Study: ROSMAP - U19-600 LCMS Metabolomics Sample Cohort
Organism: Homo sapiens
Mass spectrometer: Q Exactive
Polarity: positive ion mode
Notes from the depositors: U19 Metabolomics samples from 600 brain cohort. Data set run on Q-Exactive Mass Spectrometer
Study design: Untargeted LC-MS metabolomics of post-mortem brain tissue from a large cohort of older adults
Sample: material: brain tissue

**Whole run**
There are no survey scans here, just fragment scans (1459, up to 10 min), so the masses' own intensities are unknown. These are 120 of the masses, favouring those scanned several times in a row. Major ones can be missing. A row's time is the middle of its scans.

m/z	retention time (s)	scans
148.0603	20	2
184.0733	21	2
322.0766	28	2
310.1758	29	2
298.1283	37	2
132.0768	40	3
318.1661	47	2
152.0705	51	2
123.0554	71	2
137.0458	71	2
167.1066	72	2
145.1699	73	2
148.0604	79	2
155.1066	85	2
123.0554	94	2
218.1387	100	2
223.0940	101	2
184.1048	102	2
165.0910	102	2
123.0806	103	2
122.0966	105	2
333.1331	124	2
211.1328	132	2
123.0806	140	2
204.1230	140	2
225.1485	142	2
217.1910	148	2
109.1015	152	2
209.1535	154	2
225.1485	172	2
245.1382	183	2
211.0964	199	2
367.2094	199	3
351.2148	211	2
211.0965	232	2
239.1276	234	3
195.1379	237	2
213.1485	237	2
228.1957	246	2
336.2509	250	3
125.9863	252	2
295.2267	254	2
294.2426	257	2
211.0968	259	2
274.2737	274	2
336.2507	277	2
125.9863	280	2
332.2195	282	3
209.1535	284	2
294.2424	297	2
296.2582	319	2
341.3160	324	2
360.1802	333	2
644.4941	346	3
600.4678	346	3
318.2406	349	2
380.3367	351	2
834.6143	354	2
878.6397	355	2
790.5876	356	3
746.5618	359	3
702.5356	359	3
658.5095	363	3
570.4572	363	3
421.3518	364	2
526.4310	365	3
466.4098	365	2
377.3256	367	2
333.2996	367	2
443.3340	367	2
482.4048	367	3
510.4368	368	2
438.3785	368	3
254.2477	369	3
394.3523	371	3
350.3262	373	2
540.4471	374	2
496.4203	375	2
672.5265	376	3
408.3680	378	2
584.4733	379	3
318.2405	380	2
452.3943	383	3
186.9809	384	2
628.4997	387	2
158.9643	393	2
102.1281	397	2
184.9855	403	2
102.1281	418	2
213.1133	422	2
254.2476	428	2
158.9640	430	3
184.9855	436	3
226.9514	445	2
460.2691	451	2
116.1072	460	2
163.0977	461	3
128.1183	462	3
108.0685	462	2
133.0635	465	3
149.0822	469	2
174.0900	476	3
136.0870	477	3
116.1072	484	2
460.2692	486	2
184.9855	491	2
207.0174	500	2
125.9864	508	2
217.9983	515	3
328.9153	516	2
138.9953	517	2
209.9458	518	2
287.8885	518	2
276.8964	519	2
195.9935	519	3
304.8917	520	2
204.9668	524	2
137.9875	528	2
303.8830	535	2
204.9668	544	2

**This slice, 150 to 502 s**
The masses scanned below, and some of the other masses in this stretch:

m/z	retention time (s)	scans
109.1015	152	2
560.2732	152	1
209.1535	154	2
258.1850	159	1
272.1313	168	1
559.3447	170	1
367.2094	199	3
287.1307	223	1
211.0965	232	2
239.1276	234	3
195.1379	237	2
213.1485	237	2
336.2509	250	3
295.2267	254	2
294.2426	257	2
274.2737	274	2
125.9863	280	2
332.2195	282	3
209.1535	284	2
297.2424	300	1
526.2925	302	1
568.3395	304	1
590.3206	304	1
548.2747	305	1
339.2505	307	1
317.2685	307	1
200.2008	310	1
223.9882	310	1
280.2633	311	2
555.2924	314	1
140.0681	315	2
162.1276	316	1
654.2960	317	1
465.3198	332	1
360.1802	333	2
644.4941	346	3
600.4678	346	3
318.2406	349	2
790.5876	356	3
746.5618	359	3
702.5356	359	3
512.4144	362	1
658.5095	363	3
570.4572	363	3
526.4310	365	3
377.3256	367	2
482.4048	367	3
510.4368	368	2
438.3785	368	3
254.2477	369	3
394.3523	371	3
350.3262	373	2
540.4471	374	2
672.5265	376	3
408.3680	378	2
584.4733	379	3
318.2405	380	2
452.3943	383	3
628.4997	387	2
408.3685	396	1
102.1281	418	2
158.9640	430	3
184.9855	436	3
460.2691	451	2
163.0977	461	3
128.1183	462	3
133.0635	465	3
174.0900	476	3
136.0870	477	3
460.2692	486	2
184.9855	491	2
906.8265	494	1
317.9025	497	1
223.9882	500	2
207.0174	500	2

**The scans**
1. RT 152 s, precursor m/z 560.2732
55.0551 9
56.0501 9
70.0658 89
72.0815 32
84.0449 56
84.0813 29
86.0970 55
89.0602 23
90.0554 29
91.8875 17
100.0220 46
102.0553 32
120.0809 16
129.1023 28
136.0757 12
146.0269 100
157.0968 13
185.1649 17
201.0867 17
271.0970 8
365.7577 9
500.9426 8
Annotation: Fragments with one fitting formula: 136.0757 C8H10NO+, 129.1023 C6H13N2O+, 120.0809 C8H10N+, 102.0553 C4H8NO2+, 90.0554 C3H8NO2+, 89.0602 C4H9O2+, 86.0970 C5H12N+, 84.0813 C5H10N+, 84.0449 C4H6NO+. Possible markers: 120.0809 (phenylalanine immonium), 89.0602 (polyethylene glycol unit), 86.0970 (leucine or isoleucine immonium).

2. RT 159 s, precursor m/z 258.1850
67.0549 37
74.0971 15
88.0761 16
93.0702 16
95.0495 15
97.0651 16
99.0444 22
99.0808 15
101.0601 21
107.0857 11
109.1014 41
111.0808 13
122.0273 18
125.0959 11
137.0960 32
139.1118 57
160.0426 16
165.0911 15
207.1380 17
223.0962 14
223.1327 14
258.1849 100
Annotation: Likely formula C17H23NO ([M+H]+, ion C17H24NO+). (p = 0.76).
Assigned peaks: 67.0549 C5H7+; 74.0971 C4H12N+; 88.0761 C4H10NO+; 93.0702 C7H9+; 95.0495 C6H7O+; 97.0651 C6H9O+; 99.0808 C6H11O+; 107.0857 C8H11+; 109.1014 C8H13+; 111.0808 C7H11O+; 125.0959 C8H13O+; 137.0960 C9H13O+; 139.1118 C9H15O+; 258.1849 C17H24NO+ precursor

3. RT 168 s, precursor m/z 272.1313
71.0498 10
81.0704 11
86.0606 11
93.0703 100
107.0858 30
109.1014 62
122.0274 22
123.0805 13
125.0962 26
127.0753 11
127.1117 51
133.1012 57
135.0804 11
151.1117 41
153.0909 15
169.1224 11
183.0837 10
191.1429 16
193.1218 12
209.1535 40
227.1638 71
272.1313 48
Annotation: Likely formula C13H21NO3S ([M+H]+, ion C13H22NO3S+). (p = 0.73).
Assigned peaks: 71.0498 C4H7O+; 81.0704 C6H9+; 86.0606 C4H8NO+; 93.0703 C7H9+; 107.0858 C8H11+; 109.1014 C8H13+; 122.0274 C3H8NO2S+; 123.0805 C8H11O+; 125.0962 C8H13O+; 127.0753 C7H11O2+; 127.1117 C8H15O+; 133.1012 C10H13+; 135.0804 C9H11O+; 151.1117 C10H15O+; 153.0909 C9H13O2+; 169.1224 C10H17O2+; 183.0837 C10H15OS+; 191.1429 C13H19O+; 193.1218 C12H17O2+; 209.1535 C13H21O2+; 272.1313 C13H22NO3S+ precursor

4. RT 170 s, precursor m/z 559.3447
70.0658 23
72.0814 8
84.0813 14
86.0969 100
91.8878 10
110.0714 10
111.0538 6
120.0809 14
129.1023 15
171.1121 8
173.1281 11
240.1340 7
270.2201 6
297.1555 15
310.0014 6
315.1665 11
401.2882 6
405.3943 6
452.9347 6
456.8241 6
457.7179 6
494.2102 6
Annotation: Likely formula C25H46N6O8 ([M+H]+, ion C25H47N6O8+). This scan alone may not settle the call. (p = 0.85).
Assigned peaks: 70.0658 C4H8N+; 72.0814 C4H10N+; 84.0813 C5H10N+; 86.0969 C5H12N+; 110.0714 C5H8N3+; 120.0809 C8H10N+; 129.1023 C6H13N2O+; 173.1281 C8H17N2O2+; 240.1340 C11H18N3O3+; 315.1665 C13H23N4O5+; 401.2882 C18H37N6O4+

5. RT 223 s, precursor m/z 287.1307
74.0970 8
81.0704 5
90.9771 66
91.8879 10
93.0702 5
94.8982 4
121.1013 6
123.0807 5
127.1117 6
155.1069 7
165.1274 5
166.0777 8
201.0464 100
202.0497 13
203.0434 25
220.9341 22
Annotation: 1-[(4-Chlorophenyl)phenylmethyl]piperazine, Clc1ccc(C(c2ccccc2)N2CCNCC2)cc1; C17H19ClN2, [M+H]+. No standard was run. Much of the strong signal is not assigned to this ion.

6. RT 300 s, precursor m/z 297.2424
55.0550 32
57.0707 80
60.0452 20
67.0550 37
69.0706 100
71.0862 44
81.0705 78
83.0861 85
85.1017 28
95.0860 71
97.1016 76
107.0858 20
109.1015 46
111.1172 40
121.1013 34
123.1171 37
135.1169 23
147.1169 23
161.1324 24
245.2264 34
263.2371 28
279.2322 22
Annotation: A weak lead: MG 15:1, C18H34O4, [M+H-H2O]+. (p = 0.53).
Assigned peaks: 55.0550 C4H7+; 57.0707 C4H9+; 67.0550 C5H7+; 69.0706 C5H9+; 71.0862 C5H11+; 81.0705 C6H9+; 83.0861 C6H11+; 85.1017 C6H13+; 95.0860 C7H11+; 97.1016 C7H13+; 107.0858 C8H11+; 109.1015 C8H13+; 111.1172 C8H15+; 121.1013 C9H13+; 123.1171 C9H15+; 135.1169 C10H15+; 147.1169 C11H15+; 161.1324 C12H17+; 279.2322 C18H31O2+

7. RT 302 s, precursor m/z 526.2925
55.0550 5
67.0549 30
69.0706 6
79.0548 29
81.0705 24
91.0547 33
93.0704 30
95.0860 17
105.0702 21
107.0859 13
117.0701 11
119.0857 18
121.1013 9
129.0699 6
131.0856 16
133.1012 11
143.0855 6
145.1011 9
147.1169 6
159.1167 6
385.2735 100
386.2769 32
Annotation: [M+H]+ of LPE 22:6, C27H44NO7P (rule-based lipid annotation).
Assigned peaks: 55.0550 C4H7+; 67.0549 C5H7+; 69.0706 C5H9+; 79.0548 C6H7+; 81.0705 C6H9+; 91.0547 C7H7+; 93.0704 C7H9+; 95.0860 C7H11+; 105.0702 C8H9+; 107.0859 C8H11+; 117.0701 C9H9+; 119.0857 C9H11+; 121.1013 C9H13+; 129.0699 C10H9+; 131.0856 C10H11+; 133.1012 C10H13+; 143.0855 C11H11+; 145.1011 C11H13+; 147.1169 C11H15+; 159.1167 C12H15+; 385.2735 C25H37O3+

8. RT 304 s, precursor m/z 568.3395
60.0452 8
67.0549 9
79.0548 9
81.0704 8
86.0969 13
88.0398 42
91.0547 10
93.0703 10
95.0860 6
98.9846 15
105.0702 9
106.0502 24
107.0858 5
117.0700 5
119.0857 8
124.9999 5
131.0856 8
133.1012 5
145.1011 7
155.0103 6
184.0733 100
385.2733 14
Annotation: Likely formula C30H50NO7P ([M+H]+, ion C30H51NO7P+). (p = 0.80). Class: Glycerophospholipids.
Assigned peaks: 60.0452 C2H6NO+; 67.0549 C5H7+; 79.0548 C6H7+; 81.0704 C6H9+; 86.0969 C5H12N+; 88.0398 C3H6NO2+; 91.0547 C7H7+; 93.0703 C7H9+; 95.0860 C7H11+; 98.9846 H4O4P+; 105.0702 C8H9+; 106.0502 C3H8NO3+; 107.0858 C8H11+; 117.0700 C9H9+; 119.0857 C9H11+; 124.9999 C2H6O4P+; 131.0856 C10H11+; 133.1012 C10H13+; 145.1011 C11H13+; 155.0103 C3H8O5P+; 184.0733 C5H15NO4P+; 385.2733 C25H37O3+

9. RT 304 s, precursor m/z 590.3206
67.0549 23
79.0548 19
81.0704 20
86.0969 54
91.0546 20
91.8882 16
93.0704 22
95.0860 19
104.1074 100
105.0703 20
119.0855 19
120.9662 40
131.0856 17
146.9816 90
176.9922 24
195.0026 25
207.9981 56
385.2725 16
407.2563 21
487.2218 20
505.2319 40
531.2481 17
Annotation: Elutes with scan 8, and together they fit one molecule, C30H50NO7P, as [M+H]+ there and [M+Na]+ here. The ion is then C30H50NNaO7P+.
Assigned peaks: 67.0549 C5H7+; 79.0548 C6H7+; 81.0704 C6H9+; 86.0969 C5H12N+; 91.0546 C7H7+; 93.0704 C7H9+; 95.0860 C7H11+; 104.1074 C5H14NO+; 105.0703 C8H9+; 119.0855 C9H11+; 131.0856 C10H11+; 146.9816 C2H5NaO4P+; 176.9922 C3H7NaO5P+; 195.0026 C3H9NaO6P+; 207.9981 C3H8NNaO6P+; 487.2218 C25H37NaO6P+; 531.2481 C27H41NaO7P+

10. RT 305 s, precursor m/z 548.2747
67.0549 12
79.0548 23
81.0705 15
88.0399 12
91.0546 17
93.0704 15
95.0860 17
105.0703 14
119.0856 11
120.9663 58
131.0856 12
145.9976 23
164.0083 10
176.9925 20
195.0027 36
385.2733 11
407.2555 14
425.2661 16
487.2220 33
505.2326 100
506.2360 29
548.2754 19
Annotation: Comes out with scan 7, and together they fit one molecule, C27H44NO7P, as [M+H]+ there and [M+Na]+ here. Probably LPE 22:6, C27H44NO7P, as [M+Na]+. (p = 0.74).
Assigned peaks: 67.0549 C5H7+; 79.0548 C6H7+; 81.0705 C6H9+; 88.0399 C3H6NO2+; 91.0546 C7H7+; 93.0704 C7H9+; 95.0860 C7H11+; 105.0703 C8H9+; 119.0856 C9H11+; 131.0856 C10H11+; 145.9976 C2H6NNaO3P+; 164.0083 C2H8NNaO4P+; 176.9925 C3H7NaO5P+; 195.0027 C3H9NaO6P+; 385.2733 C25H37O3+; 407.2555 C25H36NaO3+; 487.2220 C25H37NaO6P+; 505.2326 C25H39NaO7P+; 548.2754 C27H44NNaO7P+ precursor

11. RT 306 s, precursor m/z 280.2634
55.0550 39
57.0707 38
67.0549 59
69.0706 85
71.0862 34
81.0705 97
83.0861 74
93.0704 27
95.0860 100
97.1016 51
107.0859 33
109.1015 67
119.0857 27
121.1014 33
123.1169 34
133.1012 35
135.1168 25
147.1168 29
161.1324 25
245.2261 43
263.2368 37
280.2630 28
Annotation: A weak lead: FA 18:2 amide, C18H33NO, [M+H]+. (p = 0.66).
Assigned peaks: 55.0550 C4H7+; 57.0707 C4H9+; 67.0549 C5H7+; 69.0706 C5H9+; 71.0862 C5H11+; 81.0705 C6H9+; 83.0861 C6H11+; 93.0704 C7H9+; 95.0860 C7H11+; 97.1016 C7H13+; 107.0859 C8H11+; 109.1015 C8H13+; 119.0857 C9H11+; 121.1014 C9H13+; 123.1169 C9H15+; 133.1012 C10H13+; 135.1168 C10H15+; 147.1168 C11H15+; 245.2261 C18H29+; 263.2368 C18H31O+; 280.2630 C18H34NO+ precursor

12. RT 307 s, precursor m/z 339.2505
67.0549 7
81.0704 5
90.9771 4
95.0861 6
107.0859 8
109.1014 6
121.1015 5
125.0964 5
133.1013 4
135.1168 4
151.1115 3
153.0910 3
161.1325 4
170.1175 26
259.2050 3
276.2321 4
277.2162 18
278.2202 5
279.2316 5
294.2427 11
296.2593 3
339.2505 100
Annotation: Likely formula C18H36O4 ([M+Na]+, ion C18H36NaO4+).

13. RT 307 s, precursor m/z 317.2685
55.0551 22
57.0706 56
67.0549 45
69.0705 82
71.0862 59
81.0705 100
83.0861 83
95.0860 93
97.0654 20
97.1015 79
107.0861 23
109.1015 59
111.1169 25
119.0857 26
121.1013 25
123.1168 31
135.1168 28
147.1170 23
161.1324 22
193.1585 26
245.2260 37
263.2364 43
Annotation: Elutes with scan 12, and together they fit one molecule, C18H36O4, as [M+Na]+ there and [M+H]+ here. C18H36O4, [M+H]+: 9,10-Dihydroxystearic acid or an isomer (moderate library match). CCCCCCCCC(O)C(O)CCCCCCCC(=O)O In shorthand, FA 18:0;O2. Branching and double-bond position are not determined by this spectrum.
Assigned peaks: 55.0551 C4H7+; 57.0706 C4H9+; 67.0549 C5H7+; 69.0705 C5H9+; 71.0862 C5H11+; 81.0705 C6H9+; 83.0861 C6H11+; 95.0860 C7H11+; 97.1015 C7H13+; 109.1015 C8H13+

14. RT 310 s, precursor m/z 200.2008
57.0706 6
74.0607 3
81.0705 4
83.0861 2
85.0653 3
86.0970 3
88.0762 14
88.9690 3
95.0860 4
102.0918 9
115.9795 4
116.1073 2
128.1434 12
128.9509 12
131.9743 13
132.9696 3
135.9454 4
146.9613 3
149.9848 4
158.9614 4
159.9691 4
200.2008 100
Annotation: Likely formula C12H25NO ([M+H]+, ion C12H26NO+).

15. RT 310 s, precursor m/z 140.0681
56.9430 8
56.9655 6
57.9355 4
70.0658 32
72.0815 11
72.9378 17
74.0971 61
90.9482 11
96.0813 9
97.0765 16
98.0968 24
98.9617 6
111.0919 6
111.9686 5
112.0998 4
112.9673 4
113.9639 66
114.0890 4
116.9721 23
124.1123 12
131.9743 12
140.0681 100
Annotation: Unknown.

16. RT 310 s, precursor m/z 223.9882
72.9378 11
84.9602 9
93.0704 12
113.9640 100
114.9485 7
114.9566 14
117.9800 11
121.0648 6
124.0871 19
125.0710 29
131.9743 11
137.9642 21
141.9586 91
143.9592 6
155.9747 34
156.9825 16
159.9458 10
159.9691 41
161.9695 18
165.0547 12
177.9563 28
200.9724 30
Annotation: Reads as inorganic or metal-containing ion. (p = 0.80)

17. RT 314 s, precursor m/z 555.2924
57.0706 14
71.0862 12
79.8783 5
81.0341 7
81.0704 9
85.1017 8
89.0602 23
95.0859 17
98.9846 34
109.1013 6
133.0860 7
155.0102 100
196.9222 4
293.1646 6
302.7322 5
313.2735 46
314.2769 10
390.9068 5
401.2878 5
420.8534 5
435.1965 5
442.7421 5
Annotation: A weak lead: LPI 16:0, C25H49O12P, [M+H-H2O]+. (p = 0.62).
Assigned peaks: 57.0706 C4H9+; 71.0862 C5H11+; 81.0341 C5H5O+; 81.0704 C6H9+; 85.1017 C6H13+; 89.0602 C4H9O2+; 95.0859 C7H11+; 98.9846 H4O4P+; 109.1013 C8H13+; 133.0860 C6H13O3+; 155.0102 C3H8O5P+; 313.2735 C19H37O3+

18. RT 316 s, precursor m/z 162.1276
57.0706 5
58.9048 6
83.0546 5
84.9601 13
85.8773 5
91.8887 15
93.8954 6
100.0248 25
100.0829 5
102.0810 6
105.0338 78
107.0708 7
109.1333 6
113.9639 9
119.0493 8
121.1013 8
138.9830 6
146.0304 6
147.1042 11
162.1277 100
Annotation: Fragments with one fitting formula: 121.1013 C9H13+.

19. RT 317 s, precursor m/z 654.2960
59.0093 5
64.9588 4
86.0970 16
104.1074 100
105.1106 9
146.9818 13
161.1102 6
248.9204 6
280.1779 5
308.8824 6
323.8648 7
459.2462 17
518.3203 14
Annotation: Fragments with one fitting formula: 104.1074 C5H14NO+, 86.0970 C5H12N+. Possible markers: 104.1074 (choline), 86.0970 (leucine or isoleucine immonium).

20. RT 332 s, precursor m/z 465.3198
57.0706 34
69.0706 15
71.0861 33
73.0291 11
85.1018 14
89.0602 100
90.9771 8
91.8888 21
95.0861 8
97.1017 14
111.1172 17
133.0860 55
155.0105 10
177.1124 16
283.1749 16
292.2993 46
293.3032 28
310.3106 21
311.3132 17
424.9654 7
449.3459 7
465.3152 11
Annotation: Fragments with one fitting formula: 133.0860 C6H13O3+, 111.1172 C8H15+, 97.1017 C7H13+, 95.0861 C7H11+, 89.0602 C4H9O2+, 71.0861 C5H11+. Possible markers: 133.0860 (polyethylene glycol unit), 89.0602 (polyethylene glycol unit).

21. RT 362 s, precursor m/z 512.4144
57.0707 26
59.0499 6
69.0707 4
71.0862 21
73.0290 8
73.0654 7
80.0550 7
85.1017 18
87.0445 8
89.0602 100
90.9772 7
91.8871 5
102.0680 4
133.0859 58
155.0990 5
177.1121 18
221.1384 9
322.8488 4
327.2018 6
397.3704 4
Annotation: [M+NH4]+ of C26H54O8; a weak lead is Dodecylheptaglycol, CCCCCCCCCCCCOCCOCCOCCOCCOCCOCCOCCO or something close to it. (p = 0.51). Class: Organooxygen compounds.
Assigned peaks: 57.0707 C4H9+; 59.0499 C3H7O+; 69.0707 C5H9+; 71.0862 C5H11+; 73.0290 C3H5O2+; 73.0654 C4H9O+; 85.1017 C6H13+; 87.0445 C4H7O2+; 89.0602 C4H9O2+; 133.0859 C6H13O3+; 177.1121 C8H17O4+; 221.1384 C10H21O5+; 327.2018 C14H31O8+

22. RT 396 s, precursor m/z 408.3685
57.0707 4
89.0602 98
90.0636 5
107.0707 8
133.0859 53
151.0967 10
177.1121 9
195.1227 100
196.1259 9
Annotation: [M+NH4]+ of C22H46O5; a weak lead is 2-[2-[2-(2-tetradecoxyethoxy)ethoxy]ethoxy]ethanol, CCCCCCCCCCCCCCOCCOCCOCCOCCO or something close to it. (p = 0.64). Class: Organooxygen compounds.
Assigned peaks: 57.0707 C4H9+; 107.0707 C4H11O3+; 151.0967 C6H15O4+; 195.1227 C8H19O5+

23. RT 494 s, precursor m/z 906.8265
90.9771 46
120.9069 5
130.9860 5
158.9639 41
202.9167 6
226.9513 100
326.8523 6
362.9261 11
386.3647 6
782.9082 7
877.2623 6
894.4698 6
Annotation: Reads as salt cluster ion. This scan alone may not settle the call. (p = 0.70)

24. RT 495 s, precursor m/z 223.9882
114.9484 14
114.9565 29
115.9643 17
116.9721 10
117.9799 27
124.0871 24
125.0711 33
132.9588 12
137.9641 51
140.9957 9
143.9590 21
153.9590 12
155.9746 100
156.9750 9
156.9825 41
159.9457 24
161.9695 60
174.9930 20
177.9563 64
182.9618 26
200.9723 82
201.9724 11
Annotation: Reads as inorganic or metal-containing ion. (p = 0.80)

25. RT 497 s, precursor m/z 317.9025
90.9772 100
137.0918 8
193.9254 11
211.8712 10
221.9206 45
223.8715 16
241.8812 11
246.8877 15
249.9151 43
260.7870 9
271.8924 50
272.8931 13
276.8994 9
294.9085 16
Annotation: Reads as inorganic or metal-containing ion. (p = 0.80)

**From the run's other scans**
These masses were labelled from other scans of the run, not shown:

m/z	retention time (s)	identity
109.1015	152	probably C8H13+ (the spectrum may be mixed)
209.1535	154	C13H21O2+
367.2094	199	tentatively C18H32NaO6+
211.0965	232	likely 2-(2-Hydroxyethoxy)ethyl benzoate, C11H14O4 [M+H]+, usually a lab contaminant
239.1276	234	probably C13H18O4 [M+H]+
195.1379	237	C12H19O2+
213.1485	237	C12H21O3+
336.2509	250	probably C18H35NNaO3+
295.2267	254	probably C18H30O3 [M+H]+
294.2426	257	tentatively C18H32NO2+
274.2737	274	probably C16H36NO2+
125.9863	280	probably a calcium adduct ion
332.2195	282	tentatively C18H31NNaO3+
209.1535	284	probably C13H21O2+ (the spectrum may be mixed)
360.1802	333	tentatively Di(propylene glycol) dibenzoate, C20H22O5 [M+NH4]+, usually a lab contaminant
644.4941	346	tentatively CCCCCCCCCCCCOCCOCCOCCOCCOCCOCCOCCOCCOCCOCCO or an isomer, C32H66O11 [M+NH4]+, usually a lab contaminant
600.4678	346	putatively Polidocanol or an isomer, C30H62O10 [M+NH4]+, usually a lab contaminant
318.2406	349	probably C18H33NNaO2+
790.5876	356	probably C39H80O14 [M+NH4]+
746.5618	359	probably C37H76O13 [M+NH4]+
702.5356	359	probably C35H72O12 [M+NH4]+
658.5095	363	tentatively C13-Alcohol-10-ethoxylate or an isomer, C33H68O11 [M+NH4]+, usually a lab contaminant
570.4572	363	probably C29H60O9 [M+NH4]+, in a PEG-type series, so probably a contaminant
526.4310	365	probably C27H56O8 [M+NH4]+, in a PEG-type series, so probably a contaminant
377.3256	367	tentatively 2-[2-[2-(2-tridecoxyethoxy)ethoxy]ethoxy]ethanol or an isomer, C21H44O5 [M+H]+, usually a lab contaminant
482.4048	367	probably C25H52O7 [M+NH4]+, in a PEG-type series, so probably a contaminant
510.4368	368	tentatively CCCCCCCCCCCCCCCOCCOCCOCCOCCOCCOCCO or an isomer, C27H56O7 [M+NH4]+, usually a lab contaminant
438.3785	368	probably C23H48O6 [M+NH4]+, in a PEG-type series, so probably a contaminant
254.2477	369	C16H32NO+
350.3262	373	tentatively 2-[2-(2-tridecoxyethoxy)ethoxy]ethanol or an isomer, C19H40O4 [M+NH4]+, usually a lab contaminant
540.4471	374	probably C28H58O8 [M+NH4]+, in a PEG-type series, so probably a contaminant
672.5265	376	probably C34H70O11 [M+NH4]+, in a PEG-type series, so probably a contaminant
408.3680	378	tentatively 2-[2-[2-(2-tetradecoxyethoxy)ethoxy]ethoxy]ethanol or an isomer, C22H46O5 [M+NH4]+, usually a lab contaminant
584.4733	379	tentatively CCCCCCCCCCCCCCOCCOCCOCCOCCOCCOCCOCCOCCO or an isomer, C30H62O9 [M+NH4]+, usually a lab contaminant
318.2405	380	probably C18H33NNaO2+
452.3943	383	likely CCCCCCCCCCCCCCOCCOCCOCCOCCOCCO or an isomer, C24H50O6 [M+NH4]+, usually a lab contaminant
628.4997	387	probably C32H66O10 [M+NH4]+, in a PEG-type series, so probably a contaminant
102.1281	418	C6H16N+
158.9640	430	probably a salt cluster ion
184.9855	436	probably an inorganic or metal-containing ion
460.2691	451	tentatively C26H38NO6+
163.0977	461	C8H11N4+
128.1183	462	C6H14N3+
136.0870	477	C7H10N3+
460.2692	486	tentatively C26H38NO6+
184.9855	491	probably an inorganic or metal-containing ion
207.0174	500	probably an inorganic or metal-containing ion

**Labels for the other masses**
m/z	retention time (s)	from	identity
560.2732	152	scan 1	unlabelled
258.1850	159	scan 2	probably C17H23NO [M+H]+
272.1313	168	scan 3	probably C13H21NO3S [M+H]+
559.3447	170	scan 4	probably C25H46N6O8 [M+H]+
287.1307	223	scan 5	likely 1-[(4-Chlorophenyl)phenylmethyl]piperazine, C17H19ClN2 [M+H]+ (the spectrum may be mixed)
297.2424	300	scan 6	tentatively MG 15:1, C18H34O4 [M+H-H2O]+
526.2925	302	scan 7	LPE 22:6, C27H44NO7P [M+H]+
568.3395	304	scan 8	probably C30H50NO7P [M+H]+
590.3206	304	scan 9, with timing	probably [M+Na]+ of the molecule that gives 568.3395 (C30H50NO7P)
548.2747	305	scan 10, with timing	probably [M+Na]+ of the molecule that gives 526.2925 (LPE 22:6)
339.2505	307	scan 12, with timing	probably [M+Na]+ of the molecule that gives 317.2685 (tentatively 9,10-Dihydroxystearic acid or an isomer)
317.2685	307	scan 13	tentatively 9,10-Dihydroxystearic acid or an isomer, C18H36O4 [M+H]+
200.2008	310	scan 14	probably C12H25NO [M+H]+
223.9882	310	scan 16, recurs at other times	probably an inorganic or metal-containing ion (perhaps background, or a peak's tail)
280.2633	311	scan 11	tentatively FA 18:2 amide, C18H33NO [M+H]+
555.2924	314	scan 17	tentatively LPI 16:0, C25H49O12P [M+H-H2O]+
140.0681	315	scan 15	unlabelled
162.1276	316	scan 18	unlabelled
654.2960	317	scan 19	unlabelled
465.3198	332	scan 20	unlabelled
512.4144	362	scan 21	tentatively Dodecylheptaglycol or an isomer, C26H54O8 [M+NH4]+, usually a lab contaminant
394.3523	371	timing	probably [M+NH4]+ of the molecule that gives 377.3256 (C21H44O5), usually a lab contaminant
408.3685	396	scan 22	tentatively 2-[2-[2-(2-tetradecoxyethoxy)ethoxy]ethoxy]ethanol or an isomer, C22H46O5 [M+NH4]+, usually a lab contaminant
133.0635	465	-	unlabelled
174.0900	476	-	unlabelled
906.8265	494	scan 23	probably a salt cluster ion
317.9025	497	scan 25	probably an inorganic or metal-containing ion
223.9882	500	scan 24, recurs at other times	probably an inorganic or metal-containing ion (perhaps background, or a peak's tail)

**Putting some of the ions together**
- At 302 s, 2 masses probably come from one molecule, LPE 22:6 (C27H44NO7P): 526.2925 [M+H]+ and 548.2747 [M+Na]+.
- At 304 s, 2 masses probably come from one molecule, C30H50NO7P: 568.3395 [M+H]+ and 590.3206 [M+Na]+.
- At 307 s, 2 masses probably come from one molecule, tentatively 9,10-Dihydroxystearic acid or an isomer (C18H36O4): 317.2685 [M+H]+ and 339.2505 [M+Na]+.
- At 367 s, 2 masses probably come from one molecule, tentatively 2-[2-[2-(2-tridecoxyethoxy)ethoxy]ethoxy]ethanol or an isomer (C21H44O5), usually a lab contaminant: 377.3256 [M+H]+ and 394.3523 [M+NH4]+.